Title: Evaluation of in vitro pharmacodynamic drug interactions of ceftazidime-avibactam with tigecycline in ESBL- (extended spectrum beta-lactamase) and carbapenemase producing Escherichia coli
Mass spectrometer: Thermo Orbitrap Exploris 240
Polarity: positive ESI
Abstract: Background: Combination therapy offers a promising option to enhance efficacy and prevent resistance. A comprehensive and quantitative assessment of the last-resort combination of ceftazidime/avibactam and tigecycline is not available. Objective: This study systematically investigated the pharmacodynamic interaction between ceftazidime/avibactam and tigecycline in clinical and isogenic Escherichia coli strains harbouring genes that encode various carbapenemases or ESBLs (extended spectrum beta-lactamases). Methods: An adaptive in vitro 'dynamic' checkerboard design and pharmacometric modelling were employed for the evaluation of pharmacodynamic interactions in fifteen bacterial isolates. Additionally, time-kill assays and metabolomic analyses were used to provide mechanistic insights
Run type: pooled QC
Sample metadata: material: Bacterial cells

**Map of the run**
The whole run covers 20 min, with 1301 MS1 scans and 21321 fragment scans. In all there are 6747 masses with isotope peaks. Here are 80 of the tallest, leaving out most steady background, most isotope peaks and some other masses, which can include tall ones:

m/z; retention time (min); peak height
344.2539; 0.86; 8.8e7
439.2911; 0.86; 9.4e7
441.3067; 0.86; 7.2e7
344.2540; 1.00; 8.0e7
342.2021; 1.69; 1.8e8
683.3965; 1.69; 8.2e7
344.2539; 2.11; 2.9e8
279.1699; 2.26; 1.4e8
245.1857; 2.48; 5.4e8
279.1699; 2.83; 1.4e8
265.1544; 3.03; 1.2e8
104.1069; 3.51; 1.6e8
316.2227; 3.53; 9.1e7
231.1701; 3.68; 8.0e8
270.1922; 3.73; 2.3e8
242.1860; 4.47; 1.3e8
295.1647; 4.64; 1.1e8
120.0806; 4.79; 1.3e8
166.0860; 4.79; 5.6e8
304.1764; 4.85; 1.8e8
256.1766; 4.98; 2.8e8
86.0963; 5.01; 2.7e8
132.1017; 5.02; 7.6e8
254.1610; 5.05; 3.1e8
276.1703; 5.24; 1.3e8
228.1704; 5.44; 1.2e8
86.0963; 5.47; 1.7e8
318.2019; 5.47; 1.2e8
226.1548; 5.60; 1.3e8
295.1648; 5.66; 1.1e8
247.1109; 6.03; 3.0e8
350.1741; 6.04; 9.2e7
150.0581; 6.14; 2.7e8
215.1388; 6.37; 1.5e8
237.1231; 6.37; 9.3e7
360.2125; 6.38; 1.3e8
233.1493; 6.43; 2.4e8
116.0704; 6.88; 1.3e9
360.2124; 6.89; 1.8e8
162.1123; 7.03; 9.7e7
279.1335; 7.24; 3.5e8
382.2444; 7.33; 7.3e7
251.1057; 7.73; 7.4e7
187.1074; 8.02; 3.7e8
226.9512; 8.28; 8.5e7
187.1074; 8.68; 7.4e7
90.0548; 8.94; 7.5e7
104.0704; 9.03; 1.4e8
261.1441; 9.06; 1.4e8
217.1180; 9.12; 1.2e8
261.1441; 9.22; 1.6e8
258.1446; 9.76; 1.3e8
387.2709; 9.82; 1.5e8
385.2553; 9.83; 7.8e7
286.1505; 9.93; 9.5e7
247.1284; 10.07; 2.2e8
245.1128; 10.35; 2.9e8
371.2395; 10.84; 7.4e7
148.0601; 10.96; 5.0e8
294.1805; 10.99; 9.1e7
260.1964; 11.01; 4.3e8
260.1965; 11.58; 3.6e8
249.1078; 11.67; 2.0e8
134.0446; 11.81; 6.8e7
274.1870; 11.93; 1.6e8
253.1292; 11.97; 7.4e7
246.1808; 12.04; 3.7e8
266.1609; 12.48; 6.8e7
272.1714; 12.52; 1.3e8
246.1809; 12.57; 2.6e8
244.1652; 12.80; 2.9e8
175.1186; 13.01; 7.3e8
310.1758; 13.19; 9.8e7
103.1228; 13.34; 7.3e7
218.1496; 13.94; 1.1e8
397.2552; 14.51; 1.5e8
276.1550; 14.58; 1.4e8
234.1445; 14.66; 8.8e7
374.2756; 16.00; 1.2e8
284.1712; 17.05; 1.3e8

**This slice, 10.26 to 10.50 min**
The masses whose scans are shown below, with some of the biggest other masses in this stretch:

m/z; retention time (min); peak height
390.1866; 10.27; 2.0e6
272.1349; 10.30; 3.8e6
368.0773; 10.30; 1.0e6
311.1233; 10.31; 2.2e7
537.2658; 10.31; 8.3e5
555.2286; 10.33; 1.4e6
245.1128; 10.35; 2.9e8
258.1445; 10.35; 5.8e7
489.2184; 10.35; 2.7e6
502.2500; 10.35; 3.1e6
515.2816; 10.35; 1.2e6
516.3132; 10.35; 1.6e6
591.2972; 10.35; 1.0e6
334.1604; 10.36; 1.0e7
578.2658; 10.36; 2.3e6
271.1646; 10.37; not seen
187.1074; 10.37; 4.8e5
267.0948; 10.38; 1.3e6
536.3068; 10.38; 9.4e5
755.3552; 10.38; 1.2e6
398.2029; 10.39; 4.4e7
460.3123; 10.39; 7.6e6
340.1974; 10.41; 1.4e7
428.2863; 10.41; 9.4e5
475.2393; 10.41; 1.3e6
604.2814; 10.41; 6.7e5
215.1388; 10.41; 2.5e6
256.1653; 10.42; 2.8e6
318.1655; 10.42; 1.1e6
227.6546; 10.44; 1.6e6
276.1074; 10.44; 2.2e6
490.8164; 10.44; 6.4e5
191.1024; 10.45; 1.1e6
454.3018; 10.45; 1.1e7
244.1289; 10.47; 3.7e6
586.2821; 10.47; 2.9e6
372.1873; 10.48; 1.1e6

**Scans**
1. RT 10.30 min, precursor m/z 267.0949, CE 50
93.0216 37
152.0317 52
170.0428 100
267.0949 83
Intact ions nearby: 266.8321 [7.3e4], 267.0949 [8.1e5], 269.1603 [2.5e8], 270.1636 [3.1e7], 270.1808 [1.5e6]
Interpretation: Ion formula probably C10H16N2NaO5+. Estimated probability 0.61.
Peaks: 93.0216: C5H3NO+•; 152.0317: C5H7NNaO3+; 170.0428: C5H9NNaO4+; 267.0949: C10H16N2NaO5+ (precursor)

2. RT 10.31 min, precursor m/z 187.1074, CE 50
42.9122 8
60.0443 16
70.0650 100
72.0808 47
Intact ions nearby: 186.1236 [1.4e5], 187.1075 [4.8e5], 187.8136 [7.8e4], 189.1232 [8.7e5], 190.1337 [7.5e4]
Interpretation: [M+H]+ of C8H14N2O3; a weak lead is Alanyl-proline, CC(N)C(=O)N1CCCC1C(=O)O or something close to it. Estimated probability 0.60.
Peaks: 60.0443: C2H6NO+; 70.0650: C4H8N+; 72.0808: C4H10N+

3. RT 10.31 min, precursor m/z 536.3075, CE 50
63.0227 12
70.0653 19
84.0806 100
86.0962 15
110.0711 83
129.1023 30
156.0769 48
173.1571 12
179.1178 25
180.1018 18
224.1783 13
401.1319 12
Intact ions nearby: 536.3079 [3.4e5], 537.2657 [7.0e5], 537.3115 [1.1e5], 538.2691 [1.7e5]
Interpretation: C26H42N5O7+; most likely C26H41N5O7 as [M+H]+. No structure assigned. A better scan would help confirm this. Estimated probability 0.93.
Ranked candidates for C26H41N5O7 [M+H]+: CCC(C)C(N)C(=O)NC(CCC(=O)O)C(=O)NC(CCCCN)C(=O)NC(Cc1ccccc1)C(=O)O (in silico) 0.18; something else 0.82
Peaks: 63.0227: C5H3+; 70.0653: C4H8N+; 84.0806: C5H10N+; 86.0962: C5H12N+; 110.0711: C5H8N3+; 129.1023: C6H13N2O+; 156.0769: C6H10N3O2+; 179.1178: C10H15N2O+; 180.1018: C10H14NO2+

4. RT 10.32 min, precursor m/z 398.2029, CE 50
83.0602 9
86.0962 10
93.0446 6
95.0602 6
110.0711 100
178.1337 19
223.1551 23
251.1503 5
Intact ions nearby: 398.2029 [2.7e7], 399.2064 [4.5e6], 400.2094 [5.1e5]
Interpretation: [M+H]+ of C17H27N5O6; a weak lead is CCC(C)C(NC(=O)C(N)Cc1cnc[nH]1)C(=O)NC(CCC(=O)O)C(=O)O or something close to it. Estimated probability 0.52. Class: Polypeptides.
Ranked candidates for C17H27N5O6 [M+H]+: CCC(C)C(NC(=O)C(N)Cc1cnc[nH]1)C(=O)NC(CCC(=O)O)C(=O)O 0.40; CC(C)CC(NC(=O)C(N)Cc1cnc[nH]1)C(=O)NC(CCC(=O)O)C(=O)O 0.08; something else 0.52
Peaks: 83.0602: C4H7N2+; 86.0962: C5H12N+; 93.0446: C5H5N2+; 95.0602: C5H7N2+; 110.0711: C5H8N3+; 178.1337: C10H16N3+; 223.1551: C11H19N4O+; 251.1503: C12H19N4O2+

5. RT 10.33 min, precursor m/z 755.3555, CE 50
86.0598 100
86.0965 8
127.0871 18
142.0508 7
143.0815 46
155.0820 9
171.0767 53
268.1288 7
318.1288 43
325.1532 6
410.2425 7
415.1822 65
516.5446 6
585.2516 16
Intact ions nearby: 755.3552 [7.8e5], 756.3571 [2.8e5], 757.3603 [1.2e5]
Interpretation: By mass alone: 171.0767 C7H11N2O3+, 143.0815 C6H11N2O2+, 86.0965 C5H12N+, 86.0598 C4H8NO+.

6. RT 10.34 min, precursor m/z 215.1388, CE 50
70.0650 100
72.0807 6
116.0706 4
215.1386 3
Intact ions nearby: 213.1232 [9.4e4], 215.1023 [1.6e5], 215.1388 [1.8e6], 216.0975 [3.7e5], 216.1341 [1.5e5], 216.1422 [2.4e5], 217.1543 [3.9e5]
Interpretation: Likely H-Pro-Val-OH, CC(C)C(NC(=O)C1CCCN1)C(=O)O or a close isomer (C10H18N2O3, [M+H]+). Estimated probability 0.78.
Peaks: 70.0650: C4H8N+; 72.0807: C4H10N+; 116.0706: C5H10NO2+; 215.1386: C10H19N2O3+ (precursor)

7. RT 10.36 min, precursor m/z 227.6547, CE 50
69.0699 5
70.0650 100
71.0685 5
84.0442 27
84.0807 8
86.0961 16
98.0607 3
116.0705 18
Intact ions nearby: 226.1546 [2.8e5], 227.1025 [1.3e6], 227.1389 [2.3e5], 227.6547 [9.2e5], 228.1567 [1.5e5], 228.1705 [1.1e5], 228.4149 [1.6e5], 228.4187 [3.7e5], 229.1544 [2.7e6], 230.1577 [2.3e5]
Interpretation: Unassigned.

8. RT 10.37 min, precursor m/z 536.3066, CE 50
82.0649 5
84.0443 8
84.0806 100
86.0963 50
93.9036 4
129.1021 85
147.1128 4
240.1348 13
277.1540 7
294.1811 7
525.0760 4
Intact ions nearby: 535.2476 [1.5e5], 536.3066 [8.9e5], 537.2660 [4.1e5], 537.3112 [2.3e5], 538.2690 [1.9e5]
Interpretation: C26H42N5O7+; most likely C26H41N5O7 as [M+H]+. No structure assigned. Estimated probability 0.99.
Ranked candidates for C26H41N5O7 [M+H]+: CCC(C)C(N)C(=O)NC(CCC(=O)O)C(=O)NC(CCCCN)C(=O)NC(Cc1ccccc1)C(=O)O (in silico) 0.20; something else 0.80
Peaks: 82.0649: C5H8N+; 84.0443: C4H6NO+; 84.0806: C5H10N+; 86.0963: C5H12N+; 129.1021: C6H13N2O+; 240.1348: C11H18N3O3+; 277.1540: C15H21N2O3+; 294.1811: C15H24N3O3+

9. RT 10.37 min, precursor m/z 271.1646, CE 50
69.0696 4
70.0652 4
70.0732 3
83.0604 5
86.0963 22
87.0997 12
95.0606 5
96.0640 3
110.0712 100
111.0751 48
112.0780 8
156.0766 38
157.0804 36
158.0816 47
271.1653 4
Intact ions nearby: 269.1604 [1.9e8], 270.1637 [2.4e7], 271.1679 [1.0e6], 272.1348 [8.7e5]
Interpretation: By mass alone: 110.0712 C5H8N3+, 95.0606 C5H7N2+, 86.0963 C5H12N+, 83.0604 C4H7N2+.

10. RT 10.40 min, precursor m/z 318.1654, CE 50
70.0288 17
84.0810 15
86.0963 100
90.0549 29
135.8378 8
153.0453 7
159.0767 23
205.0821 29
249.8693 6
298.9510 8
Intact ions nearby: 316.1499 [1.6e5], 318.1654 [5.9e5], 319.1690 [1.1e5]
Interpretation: C13H24N3O6+; most likely C13H23N3O6 as [M+H]+. No structure assigned. Estimated probability 0.98.
Ranked candidates for C13H23N3O6 [M+H]+: Leu-Asp-Ala, CC(C)CC(N)C(=O)NC(CC(=O)O)C(=O)NC(C)C(=O)O 0.13; Ile-Asp-Ala, CCC(C)C(N)C(=O)NC(CC(=O)O)C(=O)NC(C)C(=O)O 0.08; something else 0.79
Peaks: 70.0288: C3H4NO+; 84.0810: C5H10N+; 86.0963: C5H12N+; 90.0549: C3H8NO2+; 159.0767: C6H11N2O3+; 205.0821: C7H13N2O5+

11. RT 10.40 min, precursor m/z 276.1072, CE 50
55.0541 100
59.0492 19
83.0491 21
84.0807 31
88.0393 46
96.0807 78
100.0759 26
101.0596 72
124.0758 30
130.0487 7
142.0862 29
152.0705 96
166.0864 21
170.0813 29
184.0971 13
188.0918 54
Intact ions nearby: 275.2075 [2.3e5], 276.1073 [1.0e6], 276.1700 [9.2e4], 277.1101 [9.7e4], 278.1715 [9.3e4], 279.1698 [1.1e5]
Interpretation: C11H18NO7+; most likely C11H17NO7 as [M+H]+. No structure assigned. Estimated probability 0.96. Class: Carboxylic acids and derivatives.
Peaks: 55.0541: C4H7+; 59.0492: C3H7O+; 83.0491: C5H7O+; 84.0807: C5H10N+; 88.0393: C3H6NO2+; 96.0807: C6H10N+; 100.0759: C5H10NO+; 101.0596: C5H9O2+; 124.0758: C7H10NO+; 142.0862: C7H12NO2+; 152.0705: C8H10NO2+; 166.0864: C9H12NO2+; 170.0813: C8H12NO3+; 184.0971: C9H14NO3+; 188.0918: C8H14NO4+

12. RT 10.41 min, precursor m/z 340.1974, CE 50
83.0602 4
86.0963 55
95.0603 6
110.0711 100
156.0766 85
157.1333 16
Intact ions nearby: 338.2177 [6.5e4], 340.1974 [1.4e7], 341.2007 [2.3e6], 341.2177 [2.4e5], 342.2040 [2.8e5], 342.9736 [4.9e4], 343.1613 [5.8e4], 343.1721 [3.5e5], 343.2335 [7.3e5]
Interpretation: C15H26N5O4+; most likely C15H25N5O4 as [M+H]+. No structure assigned. Estimated probability 1.00.
Ranked candidates for C15H25N5O4 [M+H]+: CCC(C)C(NC(=O)C(C)N)C(=O)NC(Cc1cnc[nH]1)C(=O)O 0.46; CC(C)CC(NC(=O)C(C)N)C(=O)NC(Cc1cnc[nH]1)C(=O)O 0.05; something else 0.49
Peaks: 83.0602: C4H7N2+; 86.0963: C5H12N+; 95.0603: C5H7N2+; 110.0711: C5H8N3+; 156.0766: C6H10N3O2+; 157.1333: C8H17N2O+

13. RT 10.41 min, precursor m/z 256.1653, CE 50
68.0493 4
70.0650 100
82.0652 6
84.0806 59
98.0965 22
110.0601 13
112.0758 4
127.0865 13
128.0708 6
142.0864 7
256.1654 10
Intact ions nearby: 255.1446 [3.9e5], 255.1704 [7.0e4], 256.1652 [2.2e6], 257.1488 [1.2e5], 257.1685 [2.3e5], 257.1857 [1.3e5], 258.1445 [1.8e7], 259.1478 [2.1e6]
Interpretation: Ion formula probably C12H22N3O3+. Estimated probability 0.76.
Peaks: 70.0650: C4H8N+; 82.0652: C5H8N+; 84.0806: C5H10N+; 98.0965: C6H12N+; 110.0601: C6H8NO+; 112.0758: C6H10NO+; 127.0865: C6H11N2O+; 128.0708: C6H10NO2+; 142.0864: C7H12NO2+; 256.1654: C12H22N3O3+ (precursor)

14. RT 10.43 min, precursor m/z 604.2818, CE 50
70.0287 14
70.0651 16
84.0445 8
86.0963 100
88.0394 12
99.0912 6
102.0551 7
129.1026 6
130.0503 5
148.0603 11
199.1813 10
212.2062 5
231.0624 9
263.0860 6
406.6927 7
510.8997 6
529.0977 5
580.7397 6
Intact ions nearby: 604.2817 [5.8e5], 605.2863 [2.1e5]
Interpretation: C25H42N5O12+; most likely C25H41N5O12 as [M+H]+. No structure assigned. Estimated probability 0.97.
Peaks: 70.0287: C3H4NO+; 70.0651: C4H8N+; 84.0445: C4H6NO+; 86.0963: C5H12N+; 88.0394: C3H6NO2+; 99.0912: C5H11N2+; 102.0551: C4H8NO2+; 129.1026: C6H13N2O+; 130.0503: C5H8NO3+; 148.0603: C5H10NO4+; 199.1813: C11H23N2O+

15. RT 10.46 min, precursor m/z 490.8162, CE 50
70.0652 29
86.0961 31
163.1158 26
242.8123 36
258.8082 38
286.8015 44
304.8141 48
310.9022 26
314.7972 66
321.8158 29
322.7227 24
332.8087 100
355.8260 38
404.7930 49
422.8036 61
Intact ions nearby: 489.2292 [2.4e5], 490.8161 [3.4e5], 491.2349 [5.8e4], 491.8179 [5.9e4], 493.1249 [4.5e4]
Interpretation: Reads as inorganic or metal-containing ion. Estimated probability 0.80.

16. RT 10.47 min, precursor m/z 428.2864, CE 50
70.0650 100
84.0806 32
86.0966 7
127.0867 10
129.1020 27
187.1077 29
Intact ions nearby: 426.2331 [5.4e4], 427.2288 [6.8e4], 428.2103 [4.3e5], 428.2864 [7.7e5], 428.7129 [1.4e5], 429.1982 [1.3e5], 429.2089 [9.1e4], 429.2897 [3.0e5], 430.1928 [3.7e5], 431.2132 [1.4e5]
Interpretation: C20H38N5O5+; most likely C20H37N5O5 as [M+H]+. No structure assigned. Estimated probability 0.99.
Peaks: 70.0650: C4H8N+; 84.0806: C5H10N+; 86.0966: C5H12N+; 127.0867: C6H11N2O+; 129.1020: C6H13N2O+; 187.1077: C8H15N2O3+

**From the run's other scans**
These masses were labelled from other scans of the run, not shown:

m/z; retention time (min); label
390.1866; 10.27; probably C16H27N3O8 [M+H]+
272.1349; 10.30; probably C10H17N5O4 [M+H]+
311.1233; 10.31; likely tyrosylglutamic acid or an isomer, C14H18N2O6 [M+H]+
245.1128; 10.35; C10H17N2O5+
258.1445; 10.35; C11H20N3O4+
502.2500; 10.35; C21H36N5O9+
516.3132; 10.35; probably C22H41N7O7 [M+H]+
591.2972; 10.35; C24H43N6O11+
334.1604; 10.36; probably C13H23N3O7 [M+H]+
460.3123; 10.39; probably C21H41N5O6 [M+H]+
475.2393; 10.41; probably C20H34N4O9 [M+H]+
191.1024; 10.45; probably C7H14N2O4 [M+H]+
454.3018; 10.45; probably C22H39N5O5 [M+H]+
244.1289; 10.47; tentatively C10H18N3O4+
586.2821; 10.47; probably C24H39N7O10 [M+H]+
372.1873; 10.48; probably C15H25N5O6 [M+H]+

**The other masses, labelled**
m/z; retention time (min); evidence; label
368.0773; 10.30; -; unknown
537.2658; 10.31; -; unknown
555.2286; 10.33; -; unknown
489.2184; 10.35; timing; probably [2M+H]+ of the molecule that gives 245.1128 (C10H16N2O5)
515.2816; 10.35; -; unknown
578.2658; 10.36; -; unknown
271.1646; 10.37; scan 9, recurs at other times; unknown (perhaps background, or a peak's tail)
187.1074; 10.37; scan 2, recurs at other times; tentatively Alanyl-proline or an isomer, C8H14N2O3 [M+H]+ (perhaps background, or a peak's tail)
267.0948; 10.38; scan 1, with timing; probably [M+Na]+ of the molecule that gives 245.1128 (C10H16N2O5)
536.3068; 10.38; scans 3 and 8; probably C26H41N5O7 [M+H]+
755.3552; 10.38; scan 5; unknown
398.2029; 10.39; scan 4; tentatively CCC(C)C(NC(=O)C(N)Cc1cnc[nH]1)C(=O)NC(CCC(=O)O)C(=O)O or an isomer, C17H27N5O6 [M+H]+
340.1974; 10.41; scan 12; probably C15H25N5O4 [M+H]+
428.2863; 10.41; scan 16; probably C20H37N5O5 [M+H]+
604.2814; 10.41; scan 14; probably C25H41N5O12 [M+H]+
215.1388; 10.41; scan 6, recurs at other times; likely H-Pro-Val-OH or an isomer, C10H18N2O3 [M+H]+ (perhaps background, or a peak's tail)
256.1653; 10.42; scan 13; tentatively C12H22N3O3+
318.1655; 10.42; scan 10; probably C13H23N3O6 [M+H]+
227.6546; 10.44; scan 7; unknown
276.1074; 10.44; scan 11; probably C11H17NO7 [M+H]+
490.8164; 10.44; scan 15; probably an inorganic or metal-containing ion

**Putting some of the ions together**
- At 10.35 min, 3 masses probably come from one molecule, C10H16N2O5: 245.1128 [M+H]+, 267.0948 [M+Na]+ and 489.2184 [2M+H]+.